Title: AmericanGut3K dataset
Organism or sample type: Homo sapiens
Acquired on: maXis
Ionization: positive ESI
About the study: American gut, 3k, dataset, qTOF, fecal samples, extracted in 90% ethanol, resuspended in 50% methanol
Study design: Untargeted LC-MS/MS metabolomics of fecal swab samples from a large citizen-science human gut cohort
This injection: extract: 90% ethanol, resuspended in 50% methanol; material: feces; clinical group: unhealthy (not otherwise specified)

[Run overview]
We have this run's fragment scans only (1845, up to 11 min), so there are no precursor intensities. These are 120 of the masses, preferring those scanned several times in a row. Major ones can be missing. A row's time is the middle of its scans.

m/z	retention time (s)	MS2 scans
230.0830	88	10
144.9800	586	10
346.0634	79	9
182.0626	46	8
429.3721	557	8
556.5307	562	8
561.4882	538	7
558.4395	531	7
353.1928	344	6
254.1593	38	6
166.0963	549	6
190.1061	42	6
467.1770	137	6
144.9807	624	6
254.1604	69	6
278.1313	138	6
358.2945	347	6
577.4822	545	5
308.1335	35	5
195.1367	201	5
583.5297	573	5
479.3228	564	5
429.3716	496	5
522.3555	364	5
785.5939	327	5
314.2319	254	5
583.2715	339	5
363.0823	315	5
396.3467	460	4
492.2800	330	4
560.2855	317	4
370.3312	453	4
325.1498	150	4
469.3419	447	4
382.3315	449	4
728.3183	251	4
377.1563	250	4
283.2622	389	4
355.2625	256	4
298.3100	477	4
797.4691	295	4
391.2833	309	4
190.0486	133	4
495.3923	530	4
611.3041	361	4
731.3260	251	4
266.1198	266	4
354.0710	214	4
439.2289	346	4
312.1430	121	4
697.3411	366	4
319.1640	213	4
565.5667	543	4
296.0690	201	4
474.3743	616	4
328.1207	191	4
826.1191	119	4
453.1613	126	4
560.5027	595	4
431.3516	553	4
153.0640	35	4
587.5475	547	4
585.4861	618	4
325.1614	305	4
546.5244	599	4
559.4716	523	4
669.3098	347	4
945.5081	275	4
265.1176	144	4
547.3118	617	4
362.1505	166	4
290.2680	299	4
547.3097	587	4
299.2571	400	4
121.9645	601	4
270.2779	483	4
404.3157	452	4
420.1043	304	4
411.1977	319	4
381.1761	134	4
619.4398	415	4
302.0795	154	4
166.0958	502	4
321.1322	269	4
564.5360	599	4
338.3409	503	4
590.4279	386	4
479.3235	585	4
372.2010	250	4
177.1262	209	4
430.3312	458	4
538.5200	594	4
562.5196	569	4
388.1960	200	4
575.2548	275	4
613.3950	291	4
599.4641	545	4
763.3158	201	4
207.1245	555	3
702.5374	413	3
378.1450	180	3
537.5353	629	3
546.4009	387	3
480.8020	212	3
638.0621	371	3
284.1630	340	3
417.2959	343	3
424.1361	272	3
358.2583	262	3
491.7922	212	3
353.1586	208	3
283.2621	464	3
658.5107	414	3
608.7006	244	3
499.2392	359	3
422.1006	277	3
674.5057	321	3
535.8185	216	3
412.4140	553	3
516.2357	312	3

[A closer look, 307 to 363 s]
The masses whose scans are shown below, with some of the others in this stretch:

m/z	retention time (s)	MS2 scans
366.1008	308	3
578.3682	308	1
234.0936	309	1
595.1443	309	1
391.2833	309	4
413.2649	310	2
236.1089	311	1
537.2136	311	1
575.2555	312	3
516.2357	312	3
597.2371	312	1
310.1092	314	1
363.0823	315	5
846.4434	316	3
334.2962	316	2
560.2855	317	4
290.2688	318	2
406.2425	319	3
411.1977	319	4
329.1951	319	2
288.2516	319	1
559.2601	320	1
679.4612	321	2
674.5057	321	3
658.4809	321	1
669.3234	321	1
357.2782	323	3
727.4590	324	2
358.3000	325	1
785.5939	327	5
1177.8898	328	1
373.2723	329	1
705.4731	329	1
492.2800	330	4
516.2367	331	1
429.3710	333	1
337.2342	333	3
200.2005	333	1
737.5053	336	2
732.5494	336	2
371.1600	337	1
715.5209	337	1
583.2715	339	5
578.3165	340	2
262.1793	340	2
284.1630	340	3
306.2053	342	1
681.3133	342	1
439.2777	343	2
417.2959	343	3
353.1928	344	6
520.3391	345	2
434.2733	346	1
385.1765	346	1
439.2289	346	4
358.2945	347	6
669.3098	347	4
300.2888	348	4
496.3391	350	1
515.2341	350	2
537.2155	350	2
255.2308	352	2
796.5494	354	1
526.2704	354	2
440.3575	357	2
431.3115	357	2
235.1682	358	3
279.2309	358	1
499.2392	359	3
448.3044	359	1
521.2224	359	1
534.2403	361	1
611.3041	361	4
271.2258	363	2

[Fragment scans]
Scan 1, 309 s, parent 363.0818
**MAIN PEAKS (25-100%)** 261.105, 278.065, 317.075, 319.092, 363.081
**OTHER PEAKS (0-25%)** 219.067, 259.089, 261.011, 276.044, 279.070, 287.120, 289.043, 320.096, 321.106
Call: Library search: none. Ranked ion formulas (unconfirmed): C17H19N2O3S2+, score 0.71. The first would be C17H18N2O3S2 as [M+H]+. Assuming C17H19N2O3S2+: peaks explained: 319.092 C16H19N2OS2+, 317.075 C16H17N2OS2+, 289.043 C14H13N2OS2+, 287.120 C16H19N2OS+, 278.065 C14H16NOS2+, 276.044 C17H10NOS+, 261.105 C14H17N2OS+, 261.011 C12H9N2OS2+. Precursor loses CO2 to 319.092, CH2O2 to 317.075.

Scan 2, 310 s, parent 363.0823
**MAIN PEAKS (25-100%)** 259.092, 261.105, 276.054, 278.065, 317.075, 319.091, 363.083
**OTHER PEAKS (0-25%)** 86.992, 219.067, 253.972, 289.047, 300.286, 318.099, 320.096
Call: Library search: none. No formula scored well. Precursor loses CO2 to 319.091, CH2O2 to 317.075.

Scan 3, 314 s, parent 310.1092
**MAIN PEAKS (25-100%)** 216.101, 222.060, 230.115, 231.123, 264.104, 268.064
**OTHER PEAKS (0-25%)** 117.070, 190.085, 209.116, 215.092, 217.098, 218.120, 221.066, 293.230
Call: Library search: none. Ranked ion formulas (unconfirmed): C15H20NO4S+, score 0.53. The first would be C15H19NO4S as [M+H]+. Assuming C15H20NO4S+: assigned product ions: 268.064 C12H14NO4S+, 264.104 C14H18NO2S+, 230.115 C14H16NO2+, 216.101 C13H14NO2+, 209.116 C12H17O3+, 190.085 C11H12NO2+, 117.070 C9H9+. Precursor loses CH2O2 to 264.104.

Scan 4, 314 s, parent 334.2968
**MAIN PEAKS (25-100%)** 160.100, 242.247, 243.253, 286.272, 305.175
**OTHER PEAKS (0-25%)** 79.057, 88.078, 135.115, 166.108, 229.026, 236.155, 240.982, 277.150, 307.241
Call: Tentative composition C18H40NO4+. A better scan would help confirm this.

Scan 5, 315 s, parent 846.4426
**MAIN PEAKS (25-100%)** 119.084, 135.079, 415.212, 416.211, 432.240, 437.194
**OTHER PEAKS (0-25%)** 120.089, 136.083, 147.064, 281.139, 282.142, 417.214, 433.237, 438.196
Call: Tentative composition C48H64NO12+. This ion alone may not settle the call. Confidence 0.69.
Fragment ions: 432.240 = C17H38NO11+; 416.211 = C16H34NO11+; 147.064 = C6H11O4+; 135.079 = C9H11O+; 119.084 = C9H11+

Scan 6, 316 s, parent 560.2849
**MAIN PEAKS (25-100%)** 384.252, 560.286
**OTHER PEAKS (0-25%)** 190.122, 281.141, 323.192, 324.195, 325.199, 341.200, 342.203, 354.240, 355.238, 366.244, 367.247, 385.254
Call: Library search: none. Ranked ion formulas (unconfirmed): C30H42NO9+, score 0.17. Precursor loses C6H8O6 to 384.252.

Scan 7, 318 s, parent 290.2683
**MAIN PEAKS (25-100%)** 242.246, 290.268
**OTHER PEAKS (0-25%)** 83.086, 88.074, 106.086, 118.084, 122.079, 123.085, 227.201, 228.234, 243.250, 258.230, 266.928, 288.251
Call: The ion is C16H36NO3+. Confidence 0.97.
Fragment ions: 290.268 = C16H36NO3+ (precursor); 242.246 = C15H32NO+; 122.079 = C4H12NO3+; 118.084 = C5H12NO2+; 106.086 = C4H12NO2+; 88.074 = C4H10NO+; 83.086 = C6H11+

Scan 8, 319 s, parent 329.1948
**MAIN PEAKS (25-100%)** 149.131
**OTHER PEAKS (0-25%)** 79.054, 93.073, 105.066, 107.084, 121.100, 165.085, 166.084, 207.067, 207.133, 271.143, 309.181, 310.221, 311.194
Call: Likely formula C17H28O6 ([M+H]+, ion C17H29O6+). A better scan would help confirm this. Confidence 0.75.
Fragment ions: 149.131 = C11H17+; 121.100 = C9H13+; 107.084 = C8H11+; 79.054 = C6H7+

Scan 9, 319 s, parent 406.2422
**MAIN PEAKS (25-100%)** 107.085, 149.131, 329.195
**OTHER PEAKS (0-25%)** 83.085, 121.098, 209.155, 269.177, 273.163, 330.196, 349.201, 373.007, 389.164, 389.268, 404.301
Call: Likely formula C19H32O8 ([M+NH4]+, ion C19H36NO8+). A better scan would help confirm this. Confidence 0.88.
Fragment ions: 329.195 = C17H29O6+; 149.131 = C11H17+; 107.085 = C8H11+; 83.085 = C6H11+

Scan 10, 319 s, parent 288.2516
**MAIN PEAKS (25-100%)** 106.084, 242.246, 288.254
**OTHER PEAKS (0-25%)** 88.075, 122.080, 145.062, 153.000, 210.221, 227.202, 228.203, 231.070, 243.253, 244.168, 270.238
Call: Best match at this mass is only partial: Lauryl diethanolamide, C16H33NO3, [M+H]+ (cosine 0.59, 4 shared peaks). Ranked ion formulas (unconfirmed): C16H34NO3+, score 0.92. The first would be C16H33NO3 as [M+H]+. Assuming C16H34NO3+: assigned ions: 270.238 C16H32NO2+, 242.246 C15H32NO+, 210.221 C14H28N+, 122.080 C4H12NO3+, 106.084 C4H12NO2+, 88.075 C4H10NO+. Precursor loses H2O to 270.238, CH2O2 to 242.246.

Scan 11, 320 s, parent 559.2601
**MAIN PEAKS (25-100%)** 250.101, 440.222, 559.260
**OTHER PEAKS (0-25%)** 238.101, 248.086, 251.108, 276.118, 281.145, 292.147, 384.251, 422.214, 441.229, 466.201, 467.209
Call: The ion is C33H36FN2O5+. Confidence 1.00.
Fragment ions: 559.260 = C33H36FN2O5+ (precursor); 292.147 = C20H19FN+; 250.101 = C17H13FN+; 248.086 = C17H11FN+; 238.101 = C16H13FN+

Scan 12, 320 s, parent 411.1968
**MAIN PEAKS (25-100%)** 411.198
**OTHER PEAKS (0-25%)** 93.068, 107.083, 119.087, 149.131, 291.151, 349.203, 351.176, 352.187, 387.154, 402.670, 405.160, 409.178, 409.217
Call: Elutes with scan 9, and the two masses fit one molecule, C19H32O8, as [M+NH4]+ there and [M+Na]+ here. So this ion is probably C19H32NaO8+.

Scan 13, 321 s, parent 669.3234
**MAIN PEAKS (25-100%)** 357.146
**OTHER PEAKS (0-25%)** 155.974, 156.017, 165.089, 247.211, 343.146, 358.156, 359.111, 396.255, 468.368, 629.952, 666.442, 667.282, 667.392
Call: Tentative composition C35H50NaO11+. This ion alone may not settle the call. Confidence 0.67.
Fragment ions: 165.089 = C10H13O2+

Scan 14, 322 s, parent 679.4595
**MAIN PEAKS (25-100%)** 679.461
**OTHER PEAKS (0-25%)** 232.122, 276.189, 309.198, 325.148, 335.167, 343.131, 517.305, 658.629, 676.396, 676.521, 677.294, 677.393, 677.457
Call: Tentative composition C33H68NaO12+. This ion alone may not settle the call.

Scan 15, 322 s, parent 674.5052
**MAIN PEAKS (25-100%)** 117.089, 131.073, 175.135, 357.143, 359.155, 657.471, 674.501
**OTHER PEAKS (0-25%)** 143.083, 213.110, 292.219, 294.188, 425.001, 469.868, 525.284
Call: Tentative composition C33H72NO12+. A better scan would help confirm this.

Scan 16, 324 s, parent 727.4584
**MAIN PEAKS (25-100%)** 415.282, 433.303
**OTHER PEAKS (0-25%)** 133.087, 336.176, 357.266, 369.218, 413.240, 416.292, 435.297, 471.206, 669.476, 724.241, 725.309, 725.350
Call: Tentative composition C41H69NaO7P+. This ion alone may not settle the call. Confidence 0.58.

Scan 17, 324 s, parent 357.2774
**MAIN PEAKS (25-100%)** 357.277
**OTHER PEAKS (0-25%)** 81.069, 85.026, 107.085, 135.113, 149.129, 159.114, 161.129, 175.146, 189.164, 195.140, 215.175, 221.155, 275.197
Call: The ion is C24H37O2+.

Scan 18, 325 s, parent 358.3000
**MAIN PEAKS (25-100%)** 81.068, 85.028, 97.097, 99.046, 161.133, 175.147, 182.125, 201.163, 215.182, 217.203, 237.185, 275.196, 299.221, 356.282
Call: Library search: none. No formula scored well.

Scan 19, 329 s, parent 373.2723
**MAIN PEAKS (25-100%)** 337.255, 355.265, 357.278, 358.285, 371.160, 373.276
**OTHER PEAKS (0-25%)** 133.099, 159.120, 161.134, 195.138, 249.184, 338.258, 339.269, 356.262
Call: The ion is C24H37O3+.

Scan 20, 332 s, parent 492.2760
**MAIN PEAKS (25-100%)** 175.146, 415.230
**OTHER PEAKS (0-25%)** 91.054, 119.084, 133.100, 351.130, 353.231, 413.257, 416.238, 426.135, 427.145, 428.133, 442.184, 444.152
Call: Likely formula C23H38O10 ([M+NH4]+, ion C23H42NO10+). A better scan would help confirm this. Confidence 0.87.
Fragment ions: 415.230 = C21H35O8+; 353.231 = C20H33O5+; 175.146 = C13H19+; 133.100 = C10H13+; 119.084 = C9H11+; 91.054 = C7H7+

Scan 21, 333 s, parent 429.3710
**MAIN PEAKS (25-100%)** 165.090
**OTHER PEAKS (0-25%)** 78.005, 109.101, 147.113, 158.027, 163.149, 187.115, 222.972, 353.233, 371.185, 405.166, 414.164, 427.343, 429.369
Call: Tentative composition C29H49O2+. Confidence 0.69.
Fragment ions: 429.369 = C29H49O2+ (precursor); 165.090 = C10H13O2+; 109.101 = C8H13+

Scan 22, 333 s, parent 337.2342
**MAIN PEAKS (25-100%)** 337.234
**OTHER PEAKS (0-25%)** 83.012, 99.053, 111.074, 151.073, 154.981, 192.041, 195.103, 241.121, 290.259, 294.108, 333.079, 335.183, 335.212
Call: Tentative composition C20H33O4+. A better scan would help confirm this.

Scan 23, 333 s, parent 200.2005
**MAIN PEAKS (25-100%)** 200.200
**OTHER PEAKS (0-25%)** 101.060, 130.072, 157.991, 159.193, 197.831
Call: Tentative composition C12H26NO+.

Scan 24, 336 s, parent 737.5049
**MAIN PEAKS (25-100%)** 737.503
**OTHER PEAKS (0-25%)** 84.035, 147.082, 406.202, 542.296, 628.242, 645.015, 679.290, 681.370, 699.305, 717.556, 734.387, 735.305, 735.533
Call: Tentative composition C36H74NaO13+. This ion alone may not settle the call.

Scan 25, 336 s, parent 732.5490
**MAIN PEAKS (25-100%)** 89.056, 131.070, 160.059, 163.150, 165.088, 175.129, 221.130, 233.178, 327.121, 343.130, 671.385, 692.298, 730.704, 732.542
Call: Tentative composition C36H78NO13+. A better scan would help confirm this. Much of the strong signal is not assigned to this ion.

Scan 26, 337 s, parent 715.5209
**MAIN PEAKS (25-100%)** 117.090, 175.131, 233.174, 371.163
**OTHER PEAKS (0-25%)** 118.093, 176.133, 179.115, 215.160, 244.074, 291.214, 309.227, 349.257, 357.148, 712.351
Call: Likely PPG (12), CC(O)COC(C)COC(C)COC(C)COC(C)COC(C)COC(C)COC(C)COC(C)COC(C)COC(C)COC(C)CO (C36H74O13, [M+H]+). Confidence 0.85. Class: Organooxygen compounds.
Fragment ions: 349.257 = C18H37O6+; 309.227 = C15H33O6+; 291.214 = C15H31O5+; 233.174 = C12H25O4+; 175.131 = C9H19O3+; 117.090 = C6H13O2+
Structure candidates for C36H74O13 [M+H]+, most likely first: 85% PPG (12), CC(O)COC(C)COC(C)COC(C)COC(C)COC(C)COC(C)COC(C)COC(C)COC(C)COC(C)COC(C)CO; 15% none of these

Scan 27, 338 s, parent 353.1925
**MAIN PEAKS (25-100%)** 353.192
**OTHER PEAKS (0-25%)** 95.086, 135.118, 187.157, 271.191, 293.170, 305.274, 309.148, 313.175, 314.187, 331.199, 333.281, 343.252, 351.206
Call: The ion is C17H30NaO6+. A better scan would help confirm this.

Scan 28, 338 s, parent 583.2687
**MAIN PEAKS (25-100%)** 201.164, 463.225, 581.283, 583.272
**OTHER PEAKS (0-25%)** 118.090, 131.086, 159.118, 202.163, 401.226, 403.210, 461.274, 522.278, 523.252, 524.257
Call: Tentative composition C27H44NaO12+. A better scan would help confirm this. Confidence 0.81.
Fragment ions: 583.272 = C27H44NaO12+ (precursor); 523.252 = C27H39O10+; 461.274 = C23H41O9+; 403.210 = C16H35O11+; 201.164 = C15H21+; 131.086 = C10H11+

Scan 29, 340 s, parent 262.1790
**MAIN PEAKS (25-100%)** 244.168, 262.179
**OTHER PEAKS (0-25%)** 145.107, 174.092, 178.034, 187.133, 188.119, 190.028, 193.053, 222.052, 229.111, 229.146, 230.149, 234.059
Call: Tentative composition C16H24NO2+. Confidence 0.55.
Fragment ions: 262.179 = C16H24NO2+ (precursor); 244.168 = C16H22NO+; 174.092 = C11H12NO+

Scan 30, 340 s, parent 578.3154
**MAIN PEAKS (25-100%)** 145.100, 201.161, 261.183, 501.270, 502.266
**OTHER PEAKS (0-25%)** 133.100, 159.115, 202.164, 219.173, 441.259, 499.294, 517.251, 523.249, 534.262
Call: Tentative composition C27H48NO12+. Confidence 0.67.
Fragment ions: 501.270 = C25H41O10+; 261.183 = C17H25O2+; 219.173 = C15H23O+; 201.161 = C15H21+; 159.115 = C12H15+; 145.100 = C11H13+; 133.100 = C10H13+

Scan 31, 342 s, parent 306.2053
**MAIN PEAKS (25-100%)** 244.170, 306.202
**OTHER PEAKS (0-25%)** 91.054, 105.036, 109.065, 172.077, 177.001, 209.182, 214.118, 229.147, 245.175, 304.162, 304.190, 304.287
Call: Likely formula C18H27NO3 ([M+H]+, ion C18H28NO3+). A better scan would help confirm this. Confidence 0.91.
Fragment ions: 306.202 = C18H28NO3+ (precursor); 244.170 = C16H22NO+; 109.065 = C7H9O+; 91.054 = C7H7+
Structure candidates for C18H27NO3 [M+H]+, most likely first: 42% Droxypropine, CCC(=O)C1(c2ccccc2)CCN(CCOCCO)CC1; 58% none of these

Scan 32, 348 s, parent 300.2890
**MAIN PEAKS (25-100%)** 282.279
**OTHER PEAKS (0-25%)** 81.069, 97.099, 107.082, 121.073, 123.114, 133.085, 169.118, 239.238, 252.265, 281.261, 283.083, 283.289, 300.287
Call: The ion is C18H38NO2+. Confidence 0.99.
Fragment ions: 300.287 = C18H38NO2+ (precursor); 282.279 = C18H36NO+; 252.265 = C17H34N+; 123.114 = C9H15+; 97.099 = C7H13+; 81.069 = C6H9+

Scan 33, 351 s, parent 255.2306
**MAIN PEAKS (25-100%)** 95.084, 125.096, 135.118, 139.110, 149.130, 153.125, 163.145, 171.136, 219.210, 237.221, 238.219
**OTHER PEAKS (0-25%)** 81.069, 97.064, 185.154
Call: The ion is C16H31O2+. Confidence 1.00.
Fragment ions: 237.221 = C16H29O+; 219.210 = C16H27+; 185.154 = C11H21O2+; 171.136 = C10H19O2+; 153.125 = C10H17O+; 139.110 = C9H15O+; 125.096 = C8H13O+; 97.064 = C6H9O+; 95.084 = C7H11+; 81.069 = C6H9+

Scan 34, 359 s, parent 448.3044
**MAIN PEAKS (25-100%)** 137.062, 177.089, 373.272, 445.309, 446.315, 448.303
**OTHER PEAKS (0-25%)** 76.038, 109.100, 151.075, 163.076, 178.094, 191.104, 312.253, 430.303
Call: Tentative composition C26H42NO5+.

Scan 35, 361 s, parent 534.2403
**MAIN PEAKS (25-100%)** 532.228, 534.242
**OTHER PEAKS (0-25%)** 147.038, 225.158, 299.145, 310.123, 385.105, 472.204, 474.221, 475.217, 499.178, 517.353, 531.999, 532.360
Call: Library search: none. No formula scored well.

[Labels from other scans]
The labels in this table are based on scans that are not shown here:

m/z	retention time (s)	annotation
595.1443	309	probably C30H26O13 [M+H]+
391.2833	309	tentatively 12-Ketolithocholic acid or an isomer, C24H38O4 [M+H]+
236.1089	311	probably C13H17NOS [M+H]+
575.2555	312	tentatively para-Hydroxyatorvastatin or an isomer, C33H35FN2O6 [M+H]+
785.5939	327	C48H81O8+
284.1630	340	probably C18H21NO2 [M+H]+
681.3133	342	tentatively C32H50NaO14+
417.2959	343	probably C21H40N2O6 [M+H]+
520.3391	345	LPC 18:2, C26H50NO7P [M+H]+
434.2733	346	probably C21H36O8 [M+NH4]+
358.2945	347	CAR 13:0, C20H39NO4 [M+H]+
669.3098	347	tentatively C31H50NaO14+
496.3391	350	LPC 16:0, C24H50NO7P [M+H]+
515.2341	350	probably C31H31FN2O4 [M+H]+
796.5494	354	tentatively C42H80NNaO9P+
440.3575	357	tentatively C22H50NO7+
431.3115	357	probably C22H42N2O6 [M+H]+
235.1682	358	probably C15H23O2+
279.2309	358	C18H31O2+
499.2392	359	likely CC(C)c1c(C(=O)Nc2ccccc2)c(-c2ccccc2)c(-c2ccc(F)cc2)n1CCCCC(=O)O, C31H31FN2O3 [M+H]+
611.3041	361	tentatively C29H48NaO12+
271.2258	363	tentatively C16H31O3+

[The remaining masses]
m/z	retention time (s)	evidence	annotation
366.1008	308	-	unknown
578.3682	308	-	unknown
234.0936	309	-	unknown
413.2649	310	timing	probably [M+Na]+ of the molecule that gives 391.2833 (tentatively 12-Ketolithocholic acid or an isomer)
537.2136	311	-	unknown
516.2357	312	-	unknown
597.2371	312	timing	probably [M+Na]+ of the molecule that gives 575.2555 (tentatively para-Hydroxyatorvastatin or an isomer)
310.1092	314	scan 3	unknown
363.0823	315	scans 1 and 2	unknown
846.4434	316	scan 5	tentatively C48H64NO12+
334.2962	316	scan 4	tentatively C18H40NO4+
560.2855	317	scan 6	unknown
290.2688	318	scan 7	C16H36NO3+
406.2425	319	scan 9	probably C19H32O8 [M+NH4]+
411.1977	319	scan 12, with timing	probably [M+Na]+ of the molecule that gives 406.2425 (C19H32O8)
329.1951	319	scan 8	probably C17H28O6 [M+H]+
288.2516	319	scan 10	unknown
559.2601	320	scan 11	C33H36FN2O5+
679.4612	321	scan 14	tentatively C33H68NaO12+
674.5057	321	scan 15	tentatively C33H72NO12+
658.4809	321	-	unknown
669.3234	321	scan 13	tentatively C35H50NaO11+
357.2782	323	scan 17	probably C24H37O2+
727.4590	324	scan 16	tentatively C41H69NaO7P+
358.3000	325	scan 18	unknown
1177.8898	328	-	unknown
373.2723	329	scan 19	probably C24H37O3+
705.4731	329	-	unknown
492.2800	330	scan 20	probably C23H38O10 [M+NH4]+
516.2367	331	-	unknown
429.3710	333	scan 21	tentatively C29H49O2+
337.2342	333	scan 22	tentatively C20H33O4+
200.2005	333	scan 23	tentatively C12H26NO+
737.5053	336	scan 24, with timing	probably [M+Na]+ of the molecule that gives 715.5209 (likely PPG (12)), usually a lab contaminant
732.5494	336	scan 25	tentatively C36H78NO13+ (the spectrum may be mixed)
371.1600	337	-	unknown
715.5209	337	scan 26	likely PPG (12), C36H74O13 [M+H]+, usually a lab contaminant
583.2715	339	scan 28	tentatively C27H44NaO12+
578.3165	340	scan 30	tentatively C27H48NO12+
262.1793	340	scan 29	tentatively C16H24NO2+
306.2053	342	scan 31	probably C18H27NO3 [M+H]+
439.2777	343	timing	probably [M+Na]+ of the molecule that gives 417.2959 (C21H40N2O6)
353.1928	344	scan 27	probably C17H30NaO6+
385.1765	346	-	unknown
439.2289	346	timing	probably [M+Na]+ of the molecule that gives 434.2733 (C21H36O8)
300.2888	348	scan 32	C18H38NO2+
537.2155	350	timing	probably [M+Na]+ of the molecule that gives 515.2341 (C31H31FN2O4)
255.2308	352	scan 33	C16H31O2+
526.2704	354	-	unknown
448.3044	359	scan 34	tentatively C26H42NO5+
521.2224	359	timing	probably [M+Na]+ of the molecule that gives 499.2392 (C31H31FN2O3)
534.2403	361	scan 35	unknown

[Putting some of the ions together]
- At 309 s, 2 masses probably come from one molecule, tentatively 12-Ketolithocholic acid or an isomer (C24H38O4): 391.2833 [M+H]+ and 413.2649 [M+Na]+.
- At 312 s, 2 masses probably come from one molecule, tentatively para-Hydroxyatorvastatin or an isomer (C33H35FN2O6): 575.2555 [M+H]+ and 597.2371 [M+Na]+.
- At 319 s, 2 masses probably come from one molecule, C19H32O8: 406.2425 [M+NH4]+ and 411.1977 [M+Na]+.
- At 337 s, 2 masses probably come from one molecule, likely PPG (12) (C36H74O13), usually a lab contaminant: 715.5209 [M+H]+ and 737.5053 [M+Na]+.
- At 343 s, 2 masses probably come from one molecule, C21H40N2O6: 417.2959 [M+H]+ and 439.2777 [M+Na]+.
- At 346 s, 2 masses probably come from one molecule, C21H36O8: 434.2733 [M+NH4]+ and 439.2289 [M+Na]+.
- At 350 s, 2 masses probably come from one molecule, C31H31FN2O4: 515.2341 [M+H]+ and 537.2155 [M+Na]+.
- At 359 s, 2 masses probably come from one molecule, likely CC(C)c1c(C(=O)Nc2ccccc2)c(-c2ccccc2)c(-c2ccc(F)cc2)n1CCCCC(=O)O (C31H31FN2O3): 499.2392 [M+H]+ and 521.2224 [M+Na]+.